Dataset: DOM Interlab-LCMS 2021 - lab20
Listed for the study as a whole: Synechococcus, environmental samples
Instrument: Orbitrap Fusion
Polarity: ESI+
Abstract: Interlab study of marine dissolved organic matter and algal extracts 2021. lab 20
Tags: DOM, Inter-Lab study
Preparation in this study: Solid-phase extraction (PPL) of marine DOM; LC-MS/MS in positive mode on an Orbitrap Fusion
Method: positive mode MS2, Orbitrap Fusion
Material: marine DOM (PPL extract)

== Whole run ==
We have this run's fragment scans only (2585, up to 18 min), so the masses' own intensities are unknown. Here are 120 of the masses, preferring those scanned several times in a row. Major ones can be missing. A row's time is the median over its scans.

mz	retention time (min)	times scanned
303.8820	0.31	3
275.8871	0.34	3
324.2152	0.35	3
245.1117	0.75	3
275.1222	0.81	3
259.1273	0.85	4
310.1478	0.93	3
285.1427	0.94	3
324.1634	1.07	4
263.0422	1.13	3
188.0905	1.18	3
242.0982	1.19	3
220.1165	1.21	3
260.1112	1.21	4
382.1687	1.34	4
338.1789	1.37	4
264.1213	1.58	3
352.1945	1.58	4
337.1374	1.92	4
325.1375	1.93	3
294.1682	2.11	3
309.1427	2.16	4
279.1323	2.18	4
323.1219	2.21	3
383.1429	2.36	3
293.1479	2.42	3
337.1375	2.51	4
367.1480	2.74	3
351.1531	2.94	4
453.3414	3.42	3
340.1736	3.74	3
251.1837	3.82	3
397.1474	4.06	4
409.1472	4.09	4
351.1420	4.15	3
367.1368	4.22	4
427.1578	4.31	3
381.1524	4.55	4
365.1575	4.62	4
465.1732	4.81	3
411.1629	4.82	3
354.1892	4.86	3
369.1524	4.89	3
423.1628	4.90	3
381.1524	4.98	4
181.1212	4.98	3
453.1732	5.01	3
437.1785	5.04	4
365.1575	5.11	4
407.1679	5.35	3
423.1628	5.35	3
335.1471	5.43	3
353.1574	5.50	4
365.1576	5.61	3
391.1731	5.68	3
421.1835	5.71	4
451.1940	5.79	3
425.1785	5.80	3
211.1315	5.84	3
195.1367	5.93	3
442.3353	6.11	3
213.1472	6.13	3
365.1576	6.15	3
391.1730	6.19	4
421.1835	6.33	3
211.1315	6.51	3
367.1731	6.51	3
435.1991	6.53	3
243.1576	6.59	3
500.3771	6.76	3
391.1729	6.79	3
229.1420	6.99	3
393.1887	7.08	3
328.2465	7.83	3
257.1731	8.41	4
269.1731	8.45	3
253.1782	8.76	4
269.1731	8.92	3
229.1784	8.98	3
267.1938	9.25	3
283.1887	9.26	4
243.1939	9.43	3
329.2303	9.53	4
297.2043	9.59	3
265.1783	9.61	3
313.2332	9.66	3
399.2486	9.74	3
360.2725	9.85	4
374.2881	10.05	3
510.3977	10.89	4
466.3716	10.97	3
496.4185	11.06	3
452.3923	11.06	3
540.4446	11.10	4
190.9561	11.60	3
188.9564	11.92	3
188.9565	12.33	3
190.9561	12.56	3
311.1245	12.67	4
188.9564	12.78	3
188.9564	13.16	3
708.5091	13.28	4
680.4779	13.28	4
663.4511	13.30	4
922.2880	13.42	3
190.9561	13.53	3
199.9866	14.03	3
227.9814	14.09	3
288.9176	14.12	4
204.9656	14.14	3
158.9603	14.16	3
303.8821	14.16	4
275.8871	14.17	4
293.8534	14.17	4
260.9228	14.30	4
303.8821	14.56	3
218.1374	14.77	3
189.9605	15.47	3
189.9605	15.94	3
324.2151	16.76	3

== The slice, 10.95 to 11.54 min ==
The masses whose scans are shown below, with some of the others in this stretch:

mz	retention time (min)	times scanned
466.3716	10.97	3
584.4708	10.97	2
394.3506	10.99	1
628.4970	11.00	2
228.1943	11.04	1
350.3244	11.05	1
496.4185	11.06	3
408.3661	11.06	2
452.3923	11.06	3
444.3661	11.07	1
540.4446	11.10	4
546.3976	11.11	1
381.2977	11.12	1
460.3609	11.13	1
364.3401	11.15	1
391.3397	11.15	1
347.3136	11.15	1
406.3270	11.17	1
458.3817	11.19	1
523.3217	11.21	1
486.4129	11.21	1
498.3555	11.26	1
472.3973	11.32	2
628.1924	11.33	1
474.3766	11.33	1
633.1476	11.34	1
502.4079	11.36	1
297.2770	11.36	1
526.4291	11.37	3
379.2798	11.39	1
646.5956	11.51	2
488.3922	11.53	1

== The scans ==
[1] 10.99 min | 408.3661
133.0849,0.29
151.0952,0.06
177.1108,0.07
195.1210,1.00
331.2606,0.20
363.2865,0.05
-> Fragments: 195.1210 C8H19O5+, 151.0952 C6H15O4+. C22H50NO5+; most likely C22H46O5 as [M+NH4]+. No structure assigned. Class: Organooxygen compounds.
Ranked candidates for C22H46O5 [M+NH4]+:
0.47 2-[2-[2-(2-tetradecoxyethoxy)ethoxy]ethoxy]ethanol, CCCCCCCCCCCCCCOCCOCCOCCOCCO
0.03 CCCCCCCCCCC(C)CCOCCOCCOCCOCCO (in silico)
0.50 none of these

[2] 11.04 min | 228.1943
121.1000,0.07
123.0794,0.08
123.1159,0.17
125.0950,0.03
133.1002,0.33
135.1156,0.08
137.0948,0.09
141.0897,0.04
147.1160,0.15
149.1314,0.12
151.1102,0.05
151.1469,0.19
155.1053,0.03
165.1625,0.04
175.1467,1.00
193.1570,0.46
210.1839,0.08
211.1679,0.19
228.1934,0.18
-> Fragments: 193.1570 C13H21O+, 175.1467 C13H19+. Ion formula C13H26NO2+; adduct and structure open.

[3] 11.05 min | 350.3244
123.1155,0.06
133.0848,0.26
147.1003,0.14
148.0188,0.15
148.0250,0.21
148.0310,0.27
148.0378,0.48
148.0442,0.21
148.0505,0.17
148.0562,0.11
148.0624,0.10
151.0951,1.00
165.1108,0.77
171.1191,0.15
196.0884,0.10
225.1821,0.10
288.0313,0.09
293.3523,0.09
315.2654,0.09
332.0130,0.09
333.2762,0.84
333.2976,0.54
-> Neutral losses: NH3 to 333.2976. C19H44NO4+; most likely C19H40O4 as [M+NH4]+. No structure assigned.

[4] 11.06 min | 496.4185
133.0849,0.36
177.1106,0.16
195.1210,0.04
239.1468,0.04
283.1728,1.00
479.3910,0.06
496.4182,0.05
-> Assigned product ions: 479.3910 C26H55O7+, 283.1728 C12H27O7+, 195.1210 C8H19O5+. C26H58NO7+; most likely C26H54O7 as [M+NH4]+. No structure assigned.
Ranked candidates for C26H54O7 [M+NH4]+:
0.43 3,6,9,12,15,18-Hexaoxadotriacontan-1-ol, CCCCCCCCCCCCCCOCCOCCOCCOCCOCCOCCO
0.07 CCCCCCCCCCCCC(C)OCCOCCOCCOCCOCCOCCO (in silico)
0.50 none of these

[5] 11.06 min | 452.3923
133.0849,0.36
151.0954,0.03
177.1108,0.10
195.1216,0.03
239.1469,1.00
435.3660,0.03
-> Tentatively CCCCCCCCCCCCCCOCCOCCOCCOCCOCCO or a related isomer (C24H50O6, [M+NH4]+). Class: Organooxygen compounds.
Ranked candidates for C24H50O6 [M+NH4]+:
0.43 CCCCCCCCCCCCCCOCCOCCOCCOCCOCCO
0.05 CCCCCCCCCCCCC(C)OCCOCCOCCOCCOCCO (in silico)
0.52 none of these

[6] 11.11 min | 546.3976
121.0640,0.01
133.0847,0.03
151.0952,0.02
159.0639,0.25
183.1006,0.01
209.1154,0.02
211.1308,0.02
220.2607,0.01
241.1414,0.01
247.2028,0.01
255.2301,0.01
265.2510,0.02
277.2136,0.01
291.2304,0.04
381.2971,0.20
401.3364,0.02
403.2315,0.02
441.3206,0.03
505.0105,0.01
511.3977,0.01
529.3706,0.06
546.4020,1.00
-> Neutral losses: NH3 to 529.3706. Ranked ion formulas (unconfirmed): C29H56NO8+, score 0.51. Top candidate: [M+NH4]+ of C29H52O8. Under C29H56NO8+: assigned ions: 381.2971 C23H41O4+, 159.0639 C7H11O4+.

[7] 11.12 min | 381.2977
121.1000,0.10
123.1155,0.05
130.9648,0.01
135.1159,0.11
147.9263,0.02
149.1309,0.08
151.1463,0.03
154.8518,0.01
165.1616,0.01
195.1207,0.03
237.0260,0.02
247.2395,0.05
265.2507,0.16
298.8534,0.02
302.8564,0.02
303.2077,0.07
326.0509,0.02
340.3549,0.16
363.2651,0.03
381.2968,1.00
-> Assigned ions: 265.2507 C18H33O+, 247.2395 C18H31+, 149.1309 C11H17+, 135.1159 C10H15+, 123.1155 C9H15+, 121.1000 C9H13+. Ion formula probably C23H41O4+.

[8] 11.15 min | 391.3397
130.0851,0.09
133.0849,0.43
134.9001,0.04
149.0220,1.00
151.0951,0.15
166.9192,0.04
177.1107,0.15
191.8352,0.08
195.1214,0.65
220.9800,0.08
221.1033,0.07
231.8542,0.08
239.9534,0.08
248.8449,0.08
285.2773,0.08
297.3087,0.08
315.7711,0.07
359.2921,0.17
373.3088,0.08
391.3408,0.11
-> Assigned ions: 195.1214 C8H19O5+, 151.0951 C6H15O4+. C22H47O5+; most likely C22H46O5 as [M+H]+. No structure assigned.
Ranked candidates for C22H46O5 [M+H]+:
0.46 2-[2-[2-(2-tetradecoxyethoxy)ethoxy]ethoxy]ethanol, CCCCCCCCCCCCCCOCCOCCOCCOCCO
0.08 2-[2-[2-(2-tetradecan-6-yloxyethoxy)ethoxy]ethoxy]ethanol, CCCCCCCCC(CCCCC)OCCOCCOCCOCCO
0.05 2-[2-[2-(2-tetradecan-4-yloxyethoxy)ethoxy]ethoxy]ethanol, CCCCCCCCCCC(CCC)OCCOCCOCCOCCO
0.05 2-[2-[2-(2-tetradecan-7-yloxyethoxy)ethoxy]ethoxy]ethanol, CCCCCCCC(CCCCCC)OCCOCCOCCOCCO
0.36 none of these

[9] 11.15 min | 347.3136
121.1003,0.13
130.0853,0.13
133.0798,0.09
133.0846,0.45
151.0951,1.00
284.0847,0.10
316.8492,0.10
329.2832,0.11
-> Peaks explained: 151.0951 C6H15O4+, 121.1003 C9H13+. Ion formula probably C20H43O4+.
Ranked candidates for C20H42O4 [M+H]+:
0.43 2-[2-(2-tetradecoxyethoxy)ethoxy]ethanol, CCCCCCCCCCCCCCOCCOCCOCCO
0.05 2-[2-(2-tetradecan-2-yloxyethoxy)ethoxy]ethanol, CCCCCCCCCCCCC(C)OCCOCCOCCO
0.52 none of these

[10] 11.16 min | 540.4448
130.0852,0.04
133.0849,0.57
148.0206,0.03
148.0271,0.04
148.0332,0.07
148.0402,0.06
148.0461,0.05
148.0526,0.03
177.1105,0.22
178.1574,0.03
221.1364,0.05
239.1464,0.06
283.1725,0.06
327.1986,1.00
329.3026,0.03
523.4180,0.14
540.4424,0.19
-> Neutral losses: NH3 to 523.4180. Assigned product ions: 523.4180 C28H59O8+, 327.1986 C14H31O8+, 283.1725 C12H27O7+. C28H62NO8+; most likely C28H58O8 as [M+NH4]+. No structure assigned.
Ranked candidates for C28H58O8 [M+NH4]+:
0.26 CCCCCCCCCCCCCCOCCOCCOCCOCCOCCOCCOCCO
0.06 CCCCCCCCCCCCC(C)OCCOCCOCCOCCOCCOCCOCCO (in silico)
0.68 none of these

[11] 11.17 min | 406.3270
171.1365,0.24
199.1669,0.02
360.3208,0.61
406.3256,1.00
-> Neutral losses: CH2O2 to 360.3208. Assigned product ions: 360.3208 C22H43NNaO+, 171.1365 C10H19O2+. Ion formula probably C23H45NNaO3+.
Ranked candidates for C23H45NO3 [M+Na]+:
0.13 Serinolamide A, CCCCCCCCCCCCCC=CCCC(=O)N(C)C(CO)COC
0.87 none of these

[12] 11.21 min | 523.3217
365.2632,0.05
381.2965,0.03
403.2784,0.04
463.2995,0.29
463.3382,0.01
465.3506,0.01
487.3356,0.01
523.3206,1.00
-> Neutral losses: C2H4O2 to 463.2995. Assigned ions: 463.2995 C25H44NaO6+, 403.2784 C23H40NaO4+, 381.2965 C23H41O4+, 365.2632 C20H38NaO4+. C27H48NaO8+; most likely C27H48O8 as [M+Na]+. No structure assigned.

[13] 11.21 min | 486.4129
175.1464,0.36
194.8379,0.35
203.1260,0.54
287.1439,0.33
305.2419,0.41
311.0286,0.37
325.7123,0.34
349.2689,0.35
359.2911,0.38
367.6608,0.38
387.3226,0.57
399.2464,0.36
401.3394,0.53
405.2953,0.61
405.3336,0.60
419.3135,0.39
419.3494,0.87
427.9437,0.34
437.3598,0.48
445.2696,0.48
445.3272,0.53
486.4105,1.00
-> Assigned ions: 419.3494 C27H47O3+, 405.3336 C26H45O3+. Ion formula probably C28H56NO5+.

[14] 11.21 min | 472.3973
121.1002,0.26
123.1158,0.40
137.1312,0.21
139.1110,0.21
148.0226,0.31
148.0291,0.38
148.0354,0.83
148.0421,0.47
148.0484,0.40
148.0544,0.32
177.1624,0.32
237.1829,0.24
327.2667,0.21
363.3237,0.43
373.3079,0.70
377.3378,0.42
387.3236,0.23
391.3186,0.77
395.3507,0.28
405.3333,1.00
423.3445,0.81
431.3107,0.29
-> By mass alone: 139.1110 C9H15O+, 137.1312 C10H17+, 123.1158 C9H15+, 121.1002 C9H13+.

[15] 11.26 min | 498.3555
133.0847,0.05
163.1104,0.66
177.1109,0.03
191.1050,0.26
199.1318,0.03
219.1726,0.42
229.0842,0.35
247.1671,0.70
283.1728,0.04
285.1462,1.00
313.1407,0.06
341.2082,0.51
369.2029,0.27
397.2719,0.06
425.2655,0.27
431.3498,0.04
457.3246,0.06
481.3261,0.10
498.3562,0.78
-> Ranked ion formulas (unconfirmed): C31H48NO4+, score 0.83. Under C31H48NO4+: fragments: 285.1462 C18H21O3+, 247.1671 C16H23O2+.

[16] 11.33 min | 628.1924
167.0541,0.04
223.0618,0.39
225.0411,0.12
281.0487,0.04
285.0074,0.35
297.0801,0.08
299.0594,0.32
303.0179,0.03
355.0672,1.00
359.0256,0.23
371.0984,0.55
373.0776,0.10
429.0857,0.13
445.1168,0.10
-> Reads as siloxane background ion.

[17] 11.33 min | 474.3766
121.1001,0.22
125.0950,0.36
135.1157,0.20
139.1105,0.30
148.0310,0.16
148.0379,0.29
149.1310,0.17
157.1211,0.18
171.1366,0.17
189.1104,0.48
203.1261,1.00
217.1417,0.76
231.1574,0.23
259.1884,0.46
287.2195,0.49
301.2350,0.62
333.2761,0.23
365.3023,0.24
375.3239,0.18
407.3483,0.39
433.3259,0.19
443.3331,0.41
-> Neutral losses: CH5N to 443.3331. Assigned product ions: 301.2350 C17H33O4+, 287.2195 C16H31O4+, 259.1884 C14H27O4+, 217.1417 C11H21O4+, 203.1261 C10H19O4+, 189.1104 C9H17O4+. Ion formula probably C26H52NO6+.

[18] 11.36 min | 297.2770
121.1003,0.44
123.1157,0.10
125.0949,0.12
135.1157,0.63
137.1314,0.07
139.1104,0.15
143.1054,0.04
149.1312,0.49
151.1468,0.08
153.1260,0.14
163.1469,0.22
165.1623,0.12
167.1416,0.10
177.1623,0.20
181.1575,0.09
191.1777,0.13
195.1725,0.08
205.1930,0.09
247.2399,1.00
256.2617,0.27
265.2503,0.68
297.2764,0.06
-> Neutral losses: CH4O to 265.2503. Assigned ions: 265.2503 C18H33O+, 247.2399 C18H31+. C19H37O2+; most likely C19H36O2 as [M+H]+. No structure assigned.

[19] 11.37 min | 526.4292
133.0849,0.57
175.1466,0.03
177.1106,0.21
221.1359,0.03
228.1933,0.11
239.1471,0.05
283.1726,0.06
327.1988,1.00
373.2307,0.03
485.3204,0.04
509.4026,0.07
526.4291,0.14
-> Peaks explained: 327.1988 C14H31O8+, 283.1726 C12H27O7+, 228.1933 C13H26NO2+. C27H60NO8+; most likely C27H56O8 as [M+NH4]+. No structure assigned.

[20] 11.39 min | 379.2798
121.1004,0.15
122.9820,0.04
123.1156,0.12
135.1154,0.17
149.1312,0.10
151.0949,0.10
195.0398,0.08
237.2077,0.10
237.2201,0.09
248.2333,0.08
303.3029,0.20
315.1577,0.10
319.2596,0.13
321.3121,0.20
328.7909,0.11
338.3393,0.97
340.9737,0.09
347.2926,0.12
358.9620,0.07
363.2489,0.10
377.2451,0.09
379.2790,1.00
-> Neutral losses: C2H4O2 to 319.2596. Ion formula probably C21H40NaO4+. Another ion of the same compound would help confirm this.

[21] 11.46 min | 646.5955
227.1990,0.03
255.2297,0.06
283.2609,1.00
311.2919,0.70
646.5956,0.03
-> Ranked ion formulas (unconfirmed): C38H80NO6+, score 0.22.

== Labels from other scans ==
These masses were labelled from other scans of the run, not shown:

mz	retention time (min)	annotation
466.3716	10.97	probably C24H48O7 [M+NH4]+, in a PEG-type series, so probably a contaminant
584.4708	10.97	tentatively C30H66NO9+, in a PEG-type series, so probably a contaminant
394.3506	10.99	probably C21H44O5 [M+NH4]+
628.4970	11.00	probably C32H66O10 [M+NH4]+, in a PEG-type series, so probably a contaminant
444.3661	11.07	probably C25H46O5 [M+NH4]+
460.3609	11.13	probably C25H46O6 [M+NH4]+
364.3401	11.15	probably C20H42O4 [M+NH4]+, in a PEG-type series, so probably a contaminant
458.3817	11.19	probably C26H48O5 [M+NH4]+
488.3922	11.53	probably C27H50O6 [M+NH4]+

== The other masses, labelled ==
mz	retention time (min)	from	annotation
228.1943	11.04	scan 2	C13H26NO2+
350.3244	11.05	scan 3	probably C19H40O4 [M+NH4]+
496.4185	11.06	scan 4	probably C26H54O7 [M+NH4]+, in a PEG-type series, so probably a contaminant
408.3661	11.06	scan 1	probably C22H46O5 [M+NH4]+, in a PEG-type series, so probably a contaminant
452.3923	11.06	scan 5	tentatively CCCCCCCCCCCCCCOCCOCCOCCOCCOCCO or an isomer, C24H50O6 [M+NH4]+, usually a lab contaminant
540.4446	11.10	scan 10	probably C28H58O8 [M+NH4]+, in a PEG-type series, so probably a contaminant
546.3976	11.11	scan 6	unassigned
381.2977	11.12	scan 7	tentatively C23H41O4+
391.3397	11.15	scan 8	probably C22H46O5 [M+H]+
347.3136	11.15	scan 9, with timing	probably [M+H]+ of the molecule that gives 364.3401 (C20H42O4), in a PEG-type series, so probably a contaminant
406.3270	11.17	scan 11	tentatively C23H45NNaO3+
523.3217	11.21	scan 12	probably C27H48O8 [M+Na]+
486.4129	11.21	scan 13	tentatively C28H56NO5+
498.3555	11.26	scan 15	unassigned
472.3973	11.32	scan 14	unassigned
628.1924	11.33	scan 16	probably a siloxane background ion
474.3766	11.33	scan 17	tentatively C26H52NO6+
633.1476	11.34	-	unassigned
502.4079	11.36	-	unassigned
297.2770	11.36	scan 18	probably C19H36O2 [M+H]+
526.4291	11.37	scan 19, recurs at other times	probably C27H56O8 [M+NH4]+ (perhaps background, or a peak's tail)
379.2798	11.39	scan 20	tentatively C21H40NaO4+
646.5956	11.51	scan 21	unassigned

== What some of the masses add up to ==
- At 11.15 min, 2 masses probably come from one molecule, C20H42O4, in a PEG-type series, so probably a contaminant: 364.3401 [M+NH4]+ and 347.3136 [M+H]+.